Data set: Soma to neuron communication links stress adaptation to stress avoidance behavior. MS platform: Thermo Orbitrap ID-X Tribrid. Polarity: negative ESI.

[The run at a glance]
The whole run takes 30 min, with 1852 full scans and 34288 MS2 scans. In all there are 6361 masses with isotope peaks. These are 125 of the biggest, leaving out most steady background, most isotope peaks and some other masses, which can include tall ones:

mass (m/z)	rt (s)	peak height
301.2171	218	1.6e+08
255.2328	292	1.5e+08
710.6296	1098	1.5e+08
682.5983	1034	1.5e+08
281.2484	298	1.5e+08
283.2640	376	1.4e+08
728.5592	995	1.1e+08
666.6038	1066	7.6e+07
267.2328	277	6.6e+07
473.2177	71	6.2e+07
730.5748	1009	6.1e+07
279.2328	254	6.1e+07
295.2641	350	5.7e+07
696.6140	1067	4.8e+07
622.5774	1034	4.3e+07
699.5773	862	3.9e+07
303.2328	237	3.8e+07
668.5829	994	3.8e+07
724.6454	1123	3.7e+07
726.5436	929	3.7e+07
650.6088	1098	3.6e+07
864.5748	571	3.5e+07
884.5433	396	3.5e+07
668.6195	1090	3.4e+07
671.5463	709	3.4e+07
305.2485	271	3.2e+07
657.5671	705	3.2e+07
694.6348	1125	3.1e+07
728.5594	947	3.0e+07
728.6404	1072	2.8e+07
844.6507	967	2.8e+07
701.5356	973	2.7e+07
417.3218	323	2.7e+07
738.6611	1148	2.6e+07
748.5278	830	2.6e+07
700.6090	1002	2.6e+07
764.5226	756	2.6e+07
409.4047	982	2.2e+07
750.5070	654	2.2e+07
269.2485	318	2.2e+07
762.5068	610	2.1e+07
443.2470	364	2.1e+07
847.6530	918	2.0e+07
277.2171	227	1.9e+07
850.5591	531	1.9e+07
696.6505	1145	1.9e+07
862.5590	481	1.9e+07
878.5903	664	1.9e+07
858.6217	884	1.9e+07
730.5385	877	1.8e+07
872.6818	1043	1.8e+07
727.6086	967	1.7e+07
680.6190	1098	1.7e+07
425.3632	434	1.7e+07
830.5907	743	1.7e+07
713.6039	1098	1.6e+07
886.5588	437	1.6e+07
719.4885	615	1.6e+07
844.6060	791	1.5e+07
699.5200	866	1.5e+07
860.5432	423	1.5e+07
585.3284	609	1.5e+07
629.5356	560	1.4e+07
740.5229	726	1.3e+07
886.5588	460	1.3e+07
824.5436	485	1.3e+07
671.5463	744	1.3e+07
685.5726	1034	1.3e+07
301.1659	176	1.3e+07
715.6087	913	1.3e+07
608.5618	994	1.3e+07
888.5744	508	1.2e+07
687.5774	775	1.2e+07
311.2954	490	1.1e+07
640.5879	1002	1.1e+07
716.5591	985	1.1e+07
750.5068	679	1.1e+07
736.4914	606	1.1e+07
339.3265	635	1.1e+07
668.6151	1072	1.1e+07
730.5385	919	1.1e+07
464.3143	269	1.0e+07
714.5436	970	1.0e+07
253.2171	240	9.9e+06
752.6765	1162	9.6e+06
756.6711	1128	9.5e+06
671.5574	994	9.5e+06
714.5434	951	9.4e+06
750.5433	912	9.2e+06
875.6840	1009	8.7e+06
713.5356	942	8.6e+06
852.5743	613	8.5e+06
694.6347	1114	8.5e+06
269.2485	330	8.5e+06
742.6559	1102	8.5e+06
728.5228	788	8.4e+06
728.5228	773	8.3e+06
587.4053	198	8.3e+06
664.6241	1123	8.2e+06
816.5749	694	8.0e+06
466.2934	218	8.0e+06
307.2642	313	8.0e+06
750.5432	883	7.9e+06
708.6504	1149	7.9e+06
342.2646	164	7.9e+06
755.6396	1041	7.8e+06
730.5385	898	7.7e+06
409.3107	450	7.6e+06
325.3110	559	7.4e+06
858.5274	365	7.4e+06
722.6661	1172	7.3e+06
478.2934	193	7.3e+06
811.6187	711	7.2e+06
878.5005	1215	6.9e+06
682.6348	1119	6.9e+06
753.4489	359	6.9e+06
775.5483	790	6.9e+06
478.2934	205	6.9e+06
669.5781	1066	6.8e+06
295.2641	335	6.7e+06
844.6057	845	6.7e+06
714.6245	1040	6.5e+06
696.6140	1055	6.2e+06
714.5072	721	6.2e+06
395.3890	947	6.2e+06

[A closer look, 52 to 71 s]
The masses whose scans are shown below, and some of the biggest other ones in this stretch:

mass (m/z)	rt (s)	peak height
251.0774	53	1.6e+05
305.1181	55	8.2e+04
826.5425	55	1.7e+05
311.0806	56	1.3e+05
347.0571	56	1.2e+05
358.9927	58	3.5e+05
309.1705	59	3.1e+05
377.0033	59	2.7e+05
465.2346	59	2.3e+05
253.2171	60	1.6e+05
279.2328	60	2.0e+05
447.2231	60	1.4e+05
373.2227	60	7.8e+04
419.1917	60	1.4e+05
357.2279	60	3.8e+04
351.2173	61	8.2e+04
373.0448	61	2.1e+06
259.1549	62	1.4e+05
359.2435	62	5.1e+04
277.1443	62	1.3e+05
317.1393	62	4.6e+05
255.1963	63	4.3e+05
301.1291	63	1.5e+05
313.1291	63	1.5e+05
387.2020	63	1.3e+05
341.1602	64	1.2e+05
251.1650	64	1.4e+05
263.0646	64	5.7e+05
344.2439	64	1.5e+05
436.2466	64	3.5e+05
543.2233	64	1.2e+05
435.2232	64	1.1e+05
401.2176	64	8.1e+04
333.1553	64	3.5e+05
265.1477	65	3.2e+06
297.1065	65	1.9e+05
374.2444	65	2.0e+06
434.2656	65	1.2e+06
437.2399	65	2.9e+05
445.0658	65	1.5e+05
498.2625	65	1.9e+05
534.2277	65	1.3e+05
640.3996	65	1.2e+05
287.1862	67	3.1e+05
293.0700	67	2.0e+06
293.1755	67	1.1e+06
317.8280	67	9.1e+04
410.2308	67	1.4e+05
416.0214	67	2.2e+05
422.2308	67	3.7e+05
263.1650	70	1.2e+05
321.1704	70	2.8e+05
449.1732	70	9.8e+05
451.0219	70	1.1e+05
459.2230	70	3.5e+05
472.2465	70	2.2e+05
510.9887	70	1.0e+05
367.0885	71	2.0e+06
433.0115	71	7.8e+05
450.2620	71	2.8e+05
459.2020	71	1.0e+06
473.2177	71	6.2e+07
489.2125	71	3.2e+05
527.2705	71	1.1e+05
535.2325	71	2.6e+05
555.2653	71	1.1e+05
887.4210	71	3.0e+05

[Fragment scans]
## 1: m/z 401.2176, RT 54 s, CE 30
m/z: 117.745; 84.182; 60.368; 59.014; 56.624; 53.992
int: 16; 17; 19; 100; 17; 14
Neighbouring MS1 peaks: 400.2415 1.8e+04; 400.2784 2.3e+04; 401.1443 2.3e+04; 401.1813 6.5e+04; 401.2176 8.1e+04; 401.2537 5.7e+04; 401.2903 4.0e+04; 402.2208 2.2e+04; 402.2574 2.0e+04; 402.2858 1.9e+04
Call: Composition C20H33O8-; not identified further. A better scan would help confirm this. The spectrum may be mixed.
Assigned peaks:
59.014: C2H3O2-

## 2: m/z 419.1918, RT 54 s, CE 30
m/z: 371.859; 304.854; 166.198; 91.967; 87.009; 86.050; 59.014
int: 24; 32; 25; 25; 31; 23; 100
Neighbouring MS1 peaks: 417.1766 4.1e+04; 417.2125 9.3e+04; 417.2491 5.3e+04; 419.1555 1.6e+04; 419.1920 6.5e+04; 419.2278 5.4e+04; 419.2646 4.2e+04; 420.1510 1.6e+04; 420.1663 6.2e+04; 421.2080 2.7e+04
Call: Tentative composition C19H31O10-. The spectrum may be mixed.
Assigned peaks:
59.014: C2H3O2-
87.009: C3H3O3-

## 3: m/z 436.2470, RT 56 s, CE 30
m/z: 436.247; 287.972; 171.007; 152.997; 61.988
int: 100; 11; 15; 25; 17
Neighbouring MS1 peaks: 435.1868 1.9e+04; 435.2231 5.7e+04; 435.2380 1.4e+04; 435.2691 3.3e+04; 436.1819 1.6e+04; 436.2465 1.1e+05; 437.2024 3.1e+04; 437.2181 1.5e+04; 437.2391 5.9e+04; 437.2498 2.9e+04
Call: Tentative composition C20H39NO7P-. A better scan would help confirm this.
Assigned peaks:
152.997: C3H6O5P-
171.007: C3H8O6P-
436.247: C20H39NO7P- (precursor)

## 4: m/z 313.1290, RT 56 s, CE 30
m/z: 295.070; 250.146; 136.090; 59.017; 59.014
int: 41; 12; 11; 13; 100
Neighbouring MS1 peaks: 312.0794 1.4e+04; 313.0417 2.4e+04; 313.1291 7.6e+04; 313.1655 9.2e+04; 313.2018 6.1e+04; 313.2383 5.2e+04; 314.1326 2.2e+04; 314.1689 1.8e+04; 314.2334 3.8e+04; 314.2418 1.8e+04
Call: Tentative composition C15H21O7-. This ion alone may not settle the call. The spectrum may be mixed.
Assigned peaks:
59.014: C2H3O2-

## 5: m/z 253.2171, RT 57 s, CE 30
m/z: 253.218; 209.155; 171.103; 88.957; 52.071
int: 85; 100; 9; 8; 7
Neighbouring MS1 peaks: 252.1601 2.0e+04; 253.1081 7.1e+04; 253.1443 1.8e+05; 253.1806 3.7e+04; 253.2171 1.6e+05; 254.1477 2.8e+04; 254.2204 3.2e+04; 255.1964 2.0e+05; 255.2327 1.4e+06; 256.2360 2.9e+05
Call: C16H29O2-; most likely C16H30O2 as [M-H]-. No structure assigned. The spectrum may be mixed.
Assigned peaks:
209.155: C13H21O2- loss of C3H8
253.218: C16H29O2- (precursor)

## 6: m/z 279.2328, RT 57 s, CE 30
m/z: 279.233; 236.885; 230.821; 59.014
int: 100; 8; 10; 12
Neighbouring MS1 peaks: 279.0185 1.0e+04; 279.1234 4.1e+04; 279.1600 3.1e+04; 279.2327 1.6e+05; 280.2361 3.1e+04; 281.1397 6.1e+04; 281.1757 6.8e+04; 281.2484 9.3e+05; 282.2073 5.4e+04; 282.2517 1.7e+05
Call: Composition C18H31O2-; not identified further. A better scan would help confirm this.

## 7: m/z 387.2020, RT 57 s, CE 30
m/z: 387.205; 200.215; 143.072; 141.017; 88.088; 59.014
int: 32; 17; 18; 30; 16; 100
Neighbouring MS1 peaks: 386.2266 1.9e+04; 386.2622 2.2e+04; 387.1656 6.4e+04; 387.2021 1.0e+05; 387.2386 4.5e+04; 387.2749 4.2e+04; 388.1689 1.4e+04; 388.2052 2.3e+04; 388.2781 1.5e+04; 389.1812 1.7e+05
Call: Composition C19H31O8-; not identified further. A better scan would help confirm this. The spectrum may be mixed.
Assigned peaks:
59.014: C2H3O2-
143.072: C7H11O3-
387.205: C19H31O8- (precursor)

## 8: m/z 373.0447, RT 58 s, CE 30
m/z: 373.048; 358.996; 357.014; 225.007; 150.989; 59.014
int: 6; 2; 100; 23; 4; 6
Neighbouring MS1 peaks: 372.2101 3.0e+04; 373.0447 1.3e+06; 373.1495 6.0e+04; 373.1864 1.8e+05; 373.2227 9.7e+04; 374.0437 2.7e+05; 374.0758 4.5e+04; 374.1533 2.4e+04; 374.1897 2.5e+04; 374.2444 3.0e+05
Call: Tentative formulas, best first: C15H18ClN2O3S2- 0.23; C12H13N4O8S- 0.18. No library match.

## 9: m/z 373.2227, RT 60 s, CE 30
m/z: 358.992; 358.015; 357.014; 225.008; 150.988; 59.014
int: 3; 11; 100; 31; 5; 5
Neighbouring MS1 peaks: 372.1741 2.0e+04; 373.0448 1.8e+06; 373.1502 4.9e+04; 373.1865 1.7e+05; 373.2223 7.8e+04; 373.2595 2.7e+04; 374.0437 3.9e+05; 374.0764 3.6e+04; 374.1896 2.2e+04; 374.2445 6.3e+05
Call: Tentative composition C19H33O7-. This ion alone may not settle the call. Much of the strong signal is not assigned to this ion. The spectrum may be mixed.

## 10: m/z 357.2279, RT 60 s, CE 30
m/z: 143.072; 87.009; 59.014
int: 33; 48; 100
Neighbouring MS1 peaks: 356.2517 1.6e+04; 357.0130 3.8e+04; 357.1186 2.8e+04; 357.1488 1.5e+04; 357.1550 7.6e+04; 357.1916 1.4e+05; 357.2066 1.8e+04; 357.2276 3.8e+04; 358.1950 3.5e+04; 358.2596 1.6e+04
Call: Tentative composition C19H33O6-. The spectrum may be mixed.
Assigned peaks:
59.014: C2H3O2-
87.009: C3H3O3-
143.072: C7H11O3-

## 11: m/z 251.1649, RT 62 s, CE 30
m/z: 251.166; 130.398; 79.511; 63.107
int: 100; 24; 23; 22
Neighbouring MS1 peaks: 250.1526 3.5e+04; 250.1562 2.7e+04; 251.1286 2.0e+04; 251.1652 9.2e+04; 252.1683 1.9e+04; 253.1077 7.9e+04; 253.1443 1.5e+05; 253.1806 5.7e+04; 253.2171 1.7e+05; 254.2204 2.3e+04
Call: Tentative composition C15H23O3-. This ion alone may not settle the call.

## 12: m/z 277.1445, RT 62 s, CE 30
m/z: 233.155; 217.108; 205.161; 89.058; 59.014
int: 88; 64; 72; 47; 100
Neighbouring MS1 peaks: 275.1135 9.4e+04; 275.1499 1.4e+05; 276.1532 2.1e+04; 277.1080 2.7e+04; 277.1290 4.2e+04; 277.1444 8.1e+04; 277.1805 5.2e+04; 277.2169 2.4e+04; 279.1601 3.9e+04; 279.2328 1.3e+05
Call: Composition C16H21O4-; not identified further. A better scan would help confirm this. The spectrum may be mixed.
Assigned peaks:
59.014: C2H3O2-
233.155: C15H21O2- loss of CO2

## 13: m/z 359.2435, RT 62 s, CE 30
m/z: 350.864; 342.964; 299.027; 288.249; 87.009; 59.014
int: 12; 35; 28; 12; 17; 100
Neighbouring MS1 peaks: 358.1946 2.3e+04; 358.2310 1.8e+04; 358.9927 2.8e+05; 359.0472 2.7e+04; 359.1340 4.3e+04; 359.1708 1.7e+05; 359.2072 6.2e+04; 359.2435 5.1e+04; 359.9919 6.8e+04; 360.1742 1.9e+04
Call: Tentative composition C19H35O6-. This ion alone may not settle the call. The spectrum may be mixed.
Assigned peaks:
59.014: C2H3O2-
87.009: C3H3O3-

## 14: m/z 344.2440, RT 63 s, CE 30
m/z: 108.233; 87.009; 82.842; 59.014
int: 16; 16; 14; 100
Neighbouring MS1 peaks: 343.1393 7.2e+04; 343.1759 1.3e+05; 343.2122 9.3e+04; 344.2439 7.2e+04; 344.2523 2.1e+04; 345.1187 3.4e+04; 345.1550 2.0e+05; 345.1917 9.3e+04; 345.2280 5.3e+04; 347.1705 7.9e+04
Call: Tentative composition C18H34NO5-.
Assigned peaks:
59.014: C2H3O2-
87.009: C3H3O3-

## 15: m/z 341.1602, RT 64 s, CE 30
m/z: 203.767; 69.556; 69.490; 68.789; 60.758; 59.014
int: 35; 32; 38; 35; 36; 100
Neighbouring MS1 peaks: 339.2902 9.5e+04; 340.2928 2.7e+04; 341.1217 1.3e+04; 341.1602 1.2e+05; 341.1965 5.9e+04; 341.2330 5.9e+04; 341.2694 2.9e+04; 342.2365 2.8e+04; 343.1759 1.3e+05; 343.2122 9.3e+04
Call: Composition C17H25O7-; not identified further. A better scan would help confirm this. The spectrum may be mixed.

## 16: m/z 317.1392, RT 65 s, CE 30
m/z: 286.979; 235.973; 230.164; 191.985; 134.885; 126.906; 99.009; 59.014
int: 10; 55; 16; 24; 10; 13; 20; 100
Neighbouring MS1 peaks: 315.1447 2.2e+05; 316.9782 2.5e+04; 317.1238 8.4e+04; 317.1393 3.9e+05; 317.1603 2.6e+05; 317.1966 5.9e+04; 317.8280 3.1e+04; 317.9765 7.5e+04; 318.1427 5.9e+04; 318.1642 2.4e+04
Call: Tentative composition C18H21O5-. A better scan would help confirm this. Much of the strong signal is not assigned to this ion. The spectrum may be mixed.

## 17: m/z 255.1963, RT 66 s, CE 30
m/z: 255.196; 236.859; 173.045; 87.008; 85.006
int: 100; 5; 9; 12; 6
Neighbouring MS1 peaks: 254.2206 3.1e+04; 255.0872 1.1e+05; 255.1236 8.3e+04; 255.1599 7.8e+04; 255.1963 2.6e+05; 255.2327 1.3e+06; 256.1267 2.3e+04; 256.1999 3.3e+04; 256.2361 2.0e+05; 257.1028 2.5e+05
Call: Tentative composition C15H27O3-. The spectrum may be mixed.

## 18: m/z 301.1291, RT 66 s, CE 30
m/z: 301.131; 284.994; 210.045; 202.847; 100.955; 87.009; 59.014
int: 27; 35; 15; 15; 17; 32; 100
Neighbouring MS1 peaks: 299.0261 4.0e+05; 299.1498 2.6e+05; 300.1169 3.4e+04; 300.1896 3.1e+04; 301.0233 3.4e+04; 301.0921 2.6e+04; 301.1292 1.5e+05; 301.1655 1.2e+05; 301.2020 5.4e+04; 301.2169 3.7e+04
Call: Tentative composition C14H21O7-. A better scan would help confirm this. The spectrum may be mixed.
Assigned peaks:
59.014: C2H3O2-
87.009: C3H3O3-
301.131: C14H21O7- (precursor)

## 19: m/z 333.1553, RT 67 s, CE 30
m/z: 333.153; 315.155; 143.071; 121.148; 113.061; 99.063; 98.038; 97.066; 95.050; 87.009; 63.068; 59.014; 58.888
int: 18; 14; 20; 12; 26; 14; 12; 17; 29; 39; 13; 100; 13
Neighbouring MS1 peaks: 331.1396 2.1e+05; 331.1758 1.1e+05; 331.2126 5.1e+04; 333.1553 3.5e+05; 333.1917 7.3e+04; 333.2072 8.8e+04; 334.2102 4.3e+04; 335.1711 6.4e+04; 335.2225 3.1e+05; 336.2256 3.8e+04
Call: Tentative composition C15H25O8-.
Assigned peaks:
59.014: C2H3O2-
87.009: C3H3O3-
95.050: C6H7O-
97.066: C6H9O-
113.061: C6H9O2-
143.071: C7H11O3-
333.153: C15H25O8- (precursor)

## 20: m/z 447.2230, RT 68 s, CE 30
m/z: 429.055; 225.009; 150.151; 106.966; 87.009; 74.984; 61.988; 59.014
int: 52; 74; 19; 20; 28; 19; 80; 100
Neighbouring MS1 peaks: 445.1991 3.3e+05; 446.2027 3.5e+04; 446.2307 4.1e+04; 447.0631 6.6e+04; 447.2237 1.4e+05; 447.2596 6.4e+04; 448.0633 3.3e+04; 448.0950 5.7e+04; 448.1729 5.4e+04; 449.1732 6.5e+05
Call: Composition C21H35O10-; not identified further. This ion alone may not settle the call. Much of the strong signal is not assigned to this ion.

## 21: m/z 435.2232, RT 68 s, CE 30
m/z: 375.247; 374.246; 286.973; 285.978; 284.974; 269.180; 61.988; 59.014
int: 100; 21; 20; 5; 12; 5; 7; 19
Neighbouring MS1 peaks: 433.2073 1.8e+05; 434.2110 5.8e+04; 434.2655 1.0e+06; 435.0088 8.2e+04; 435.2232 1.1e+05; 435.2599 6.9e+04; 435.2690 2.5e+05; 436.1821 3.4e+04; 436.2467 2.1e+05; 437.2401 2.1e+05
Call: Composition C20H35O10-; not identified further. This ion alone may not settle the call. Much of the strong signal is not assigned to this ion. The spectrum may be mixed.

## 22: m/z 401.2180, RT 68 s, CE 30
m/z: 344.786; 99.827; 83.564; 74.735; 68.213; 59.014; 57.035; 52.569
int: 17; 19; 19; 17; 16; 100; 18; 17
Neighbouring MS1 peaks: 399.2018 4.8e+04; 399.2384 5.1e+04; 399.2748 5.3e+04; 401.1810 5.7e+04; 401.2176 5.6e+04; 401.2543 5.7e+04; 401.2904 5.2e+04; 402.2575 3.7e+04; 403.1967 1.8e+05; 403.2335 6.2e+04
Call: Tentative composition C20H33O8-. The spectrum may be mixed.
Assigned peaks:
57.035: C3H5O-
59.014: C2H3O2-

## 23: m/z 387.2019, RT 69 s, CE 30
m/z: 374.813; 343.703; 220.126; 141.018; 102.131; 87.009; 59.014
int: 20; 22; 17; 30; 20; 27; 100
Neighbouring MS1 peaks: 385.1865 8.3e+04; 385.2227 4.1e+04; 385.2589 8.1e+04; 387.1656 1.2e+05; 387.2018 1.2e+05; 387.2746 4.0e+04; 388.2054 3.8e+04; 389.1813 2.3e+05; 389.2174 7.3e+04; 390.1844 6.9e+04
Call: Tentative composition C19H31O8-. The spectrum may be mixed.
Assigned peaks:
59.014: C2H3O2-
87.009: C3H3O3-
220.126: C17H16-•

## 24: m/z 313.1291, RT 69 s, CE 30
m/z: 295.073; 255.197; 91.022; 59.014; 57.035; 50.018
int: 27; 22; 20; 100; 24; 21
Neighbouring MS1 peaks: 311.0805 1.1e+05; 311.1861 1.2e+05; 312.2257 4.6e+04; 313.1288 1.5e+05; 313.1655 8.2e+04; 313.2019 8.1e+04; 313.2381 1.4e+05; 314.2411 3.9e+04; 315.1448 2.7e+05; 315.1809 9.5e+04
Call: Tentative composition C15H21O7-. A better scan would help confirm this. The spectrum may be mixed.
Assigned peaks:
57.035: C3H5O-
59.014: C2H3O2-

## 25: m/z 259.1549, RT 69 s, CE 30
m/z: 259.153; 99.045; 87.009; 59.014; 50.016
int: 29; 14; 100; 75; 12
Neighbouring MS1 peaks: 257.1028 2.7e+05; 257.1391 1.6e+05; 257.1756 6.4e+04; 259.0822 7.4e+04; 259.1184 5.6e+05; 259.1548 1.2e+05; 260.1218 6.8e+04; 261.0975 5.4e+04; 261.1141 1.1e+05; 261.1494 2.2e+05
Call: Composition C13H23O5-; not identified further.
Assigned peaks:
50.016: C4H2-•
59.014: C2H3O2-
87.009: C3H3O3-
99.045: C5H7O2-
259.153: C13H23O5- (precursor)

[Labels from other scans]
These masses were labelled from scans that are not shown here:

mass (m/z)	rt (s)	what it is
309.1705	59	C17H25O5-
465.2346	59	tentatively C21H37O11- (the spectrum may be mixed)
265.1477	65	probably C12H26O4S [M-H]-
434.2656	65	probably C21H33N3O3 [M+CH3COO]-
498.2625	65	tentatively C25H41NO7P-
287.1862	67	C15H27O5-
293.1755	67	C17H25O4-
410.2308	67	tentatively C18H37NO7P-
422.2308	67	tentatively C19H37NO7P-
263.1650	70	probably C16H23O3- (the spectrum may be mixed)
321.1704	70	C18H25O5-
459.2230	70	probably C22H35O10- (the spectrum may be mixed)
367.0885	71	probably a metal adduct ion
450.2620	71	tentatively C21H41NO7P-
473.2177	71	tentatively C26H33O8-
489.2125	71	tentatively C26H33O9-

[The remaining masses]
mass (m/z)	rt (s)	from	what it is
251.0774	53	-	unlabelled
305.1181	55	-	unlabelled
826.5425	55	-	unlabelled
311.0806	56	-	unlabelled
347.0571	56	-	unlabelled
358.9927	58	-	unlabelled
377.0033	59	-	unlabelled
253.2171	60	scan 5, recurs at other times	probably C16H30O2 [M-H]- (the spectrum may be mixed) (perhaps background, or a peak's tail)
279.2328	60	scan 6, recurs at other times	probably C18H31O2- (perhaps background, or a peak's tail)
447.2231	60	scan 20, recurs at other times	probably C21H35O10- (the spectrum may be mixed) (perhaps background, or a peak's tail)
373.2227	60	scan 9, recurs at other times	tentatively C19H33O7- (the spectrum may be mixed) (perhaps background, or a peak's tail)
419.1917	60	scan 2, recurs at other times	tentatively C19H31O10- (the spectrum may be mixed) (perhaps background, or a peak's tail)
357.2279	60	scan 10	tentatively C19H33O6- (the spectrum may be mixed)
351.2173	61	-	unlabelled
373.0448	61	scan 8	unlabelled
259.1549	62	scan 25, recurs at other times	C13H23O5- (perhaps background, or a peak's tail)
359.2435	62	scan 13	tentatively C19H35O6- (the spectrum may be mixed)
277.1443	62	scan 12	probably C16H21O4- (the spectrum may be mixed)
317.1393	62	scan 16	tentatively C18H21O5- (the spectrum may be mixed)
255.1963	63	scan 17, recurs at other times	tentatively C15H27O3- (the spectrum may be mixed) (perhaps background, or a peak's tail)
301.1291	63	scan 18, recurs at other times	tentatively C14H21O7- (the spectrum may be mixed) (perhaps background, or a peak's tail)
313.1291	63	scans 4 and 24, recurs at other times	tentatively C15H21O7- (the spectrum may be mixed) (perhaps background, or a peak's tail)
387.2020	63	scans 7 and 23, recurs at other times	probably C19H31O8- (the spectrum may be mixed) (perhaps background, or a peak's tail)
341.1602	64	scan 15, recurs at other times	probably C17H25O7- (the spectrum may be mixed) (perhaps background, or a peak's tail)
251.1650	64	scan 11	tentatively C15H23O3-
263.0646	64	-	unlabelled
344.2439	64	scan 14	tentatively C18H34NO5-
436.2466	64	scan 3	tentatively C20H39NO7P-
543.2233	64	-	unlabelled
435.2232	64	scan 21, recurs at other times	probably C20H35O10- (the spectrum may be mixed) (perhaps background, or a peak's tail)
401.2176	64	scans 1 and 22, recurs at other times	probably C20H33O8- (the spectrum may be mixed) (perhaps background, or a peak's tail)
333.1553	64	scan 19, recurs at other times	tentatively C15H25O8- (perhaps background, or a peak's tail)
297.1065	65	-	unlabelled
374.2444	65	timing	probably [M-H]- of the molecule that gives 434.2656 (C21H33N3O3)
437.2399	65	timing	probably [M+NO3]- of the molecule that gives 434.2656 (C21H33N3O3)
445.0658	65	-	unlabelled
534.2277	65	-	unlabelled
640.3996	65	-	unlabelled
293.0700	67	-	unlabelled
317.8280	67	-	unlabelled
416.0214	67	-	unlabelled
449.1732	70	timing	probably [M+Cl]- of the molecule that gives 473.2177 (tentatively C24H30O6)
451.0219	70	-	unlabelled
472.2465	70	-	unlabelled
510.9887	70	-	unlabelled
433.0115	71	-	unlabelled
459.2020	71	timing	probably [M+HCOO]- of the molecule that gives 473.2177 (tentatively C24H30O6)
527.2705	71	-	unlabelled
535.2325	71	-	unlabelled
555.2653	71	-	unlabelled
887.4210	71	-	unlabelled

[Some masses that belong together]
- At 65 s, 3 masses probably come from one molecule, C21H33N3O3: 434.2656 [M+CH3COO]-, 374.2444 [M-H]- and 437.2399 [M+NO3]-.
- At 71 s, 3 masses probably come from one molecule, C24H30O6: 473.2177 [M+CH3COO]-, 459.2020 [M+HCOO]- and 449.1732 [M+Cl]-.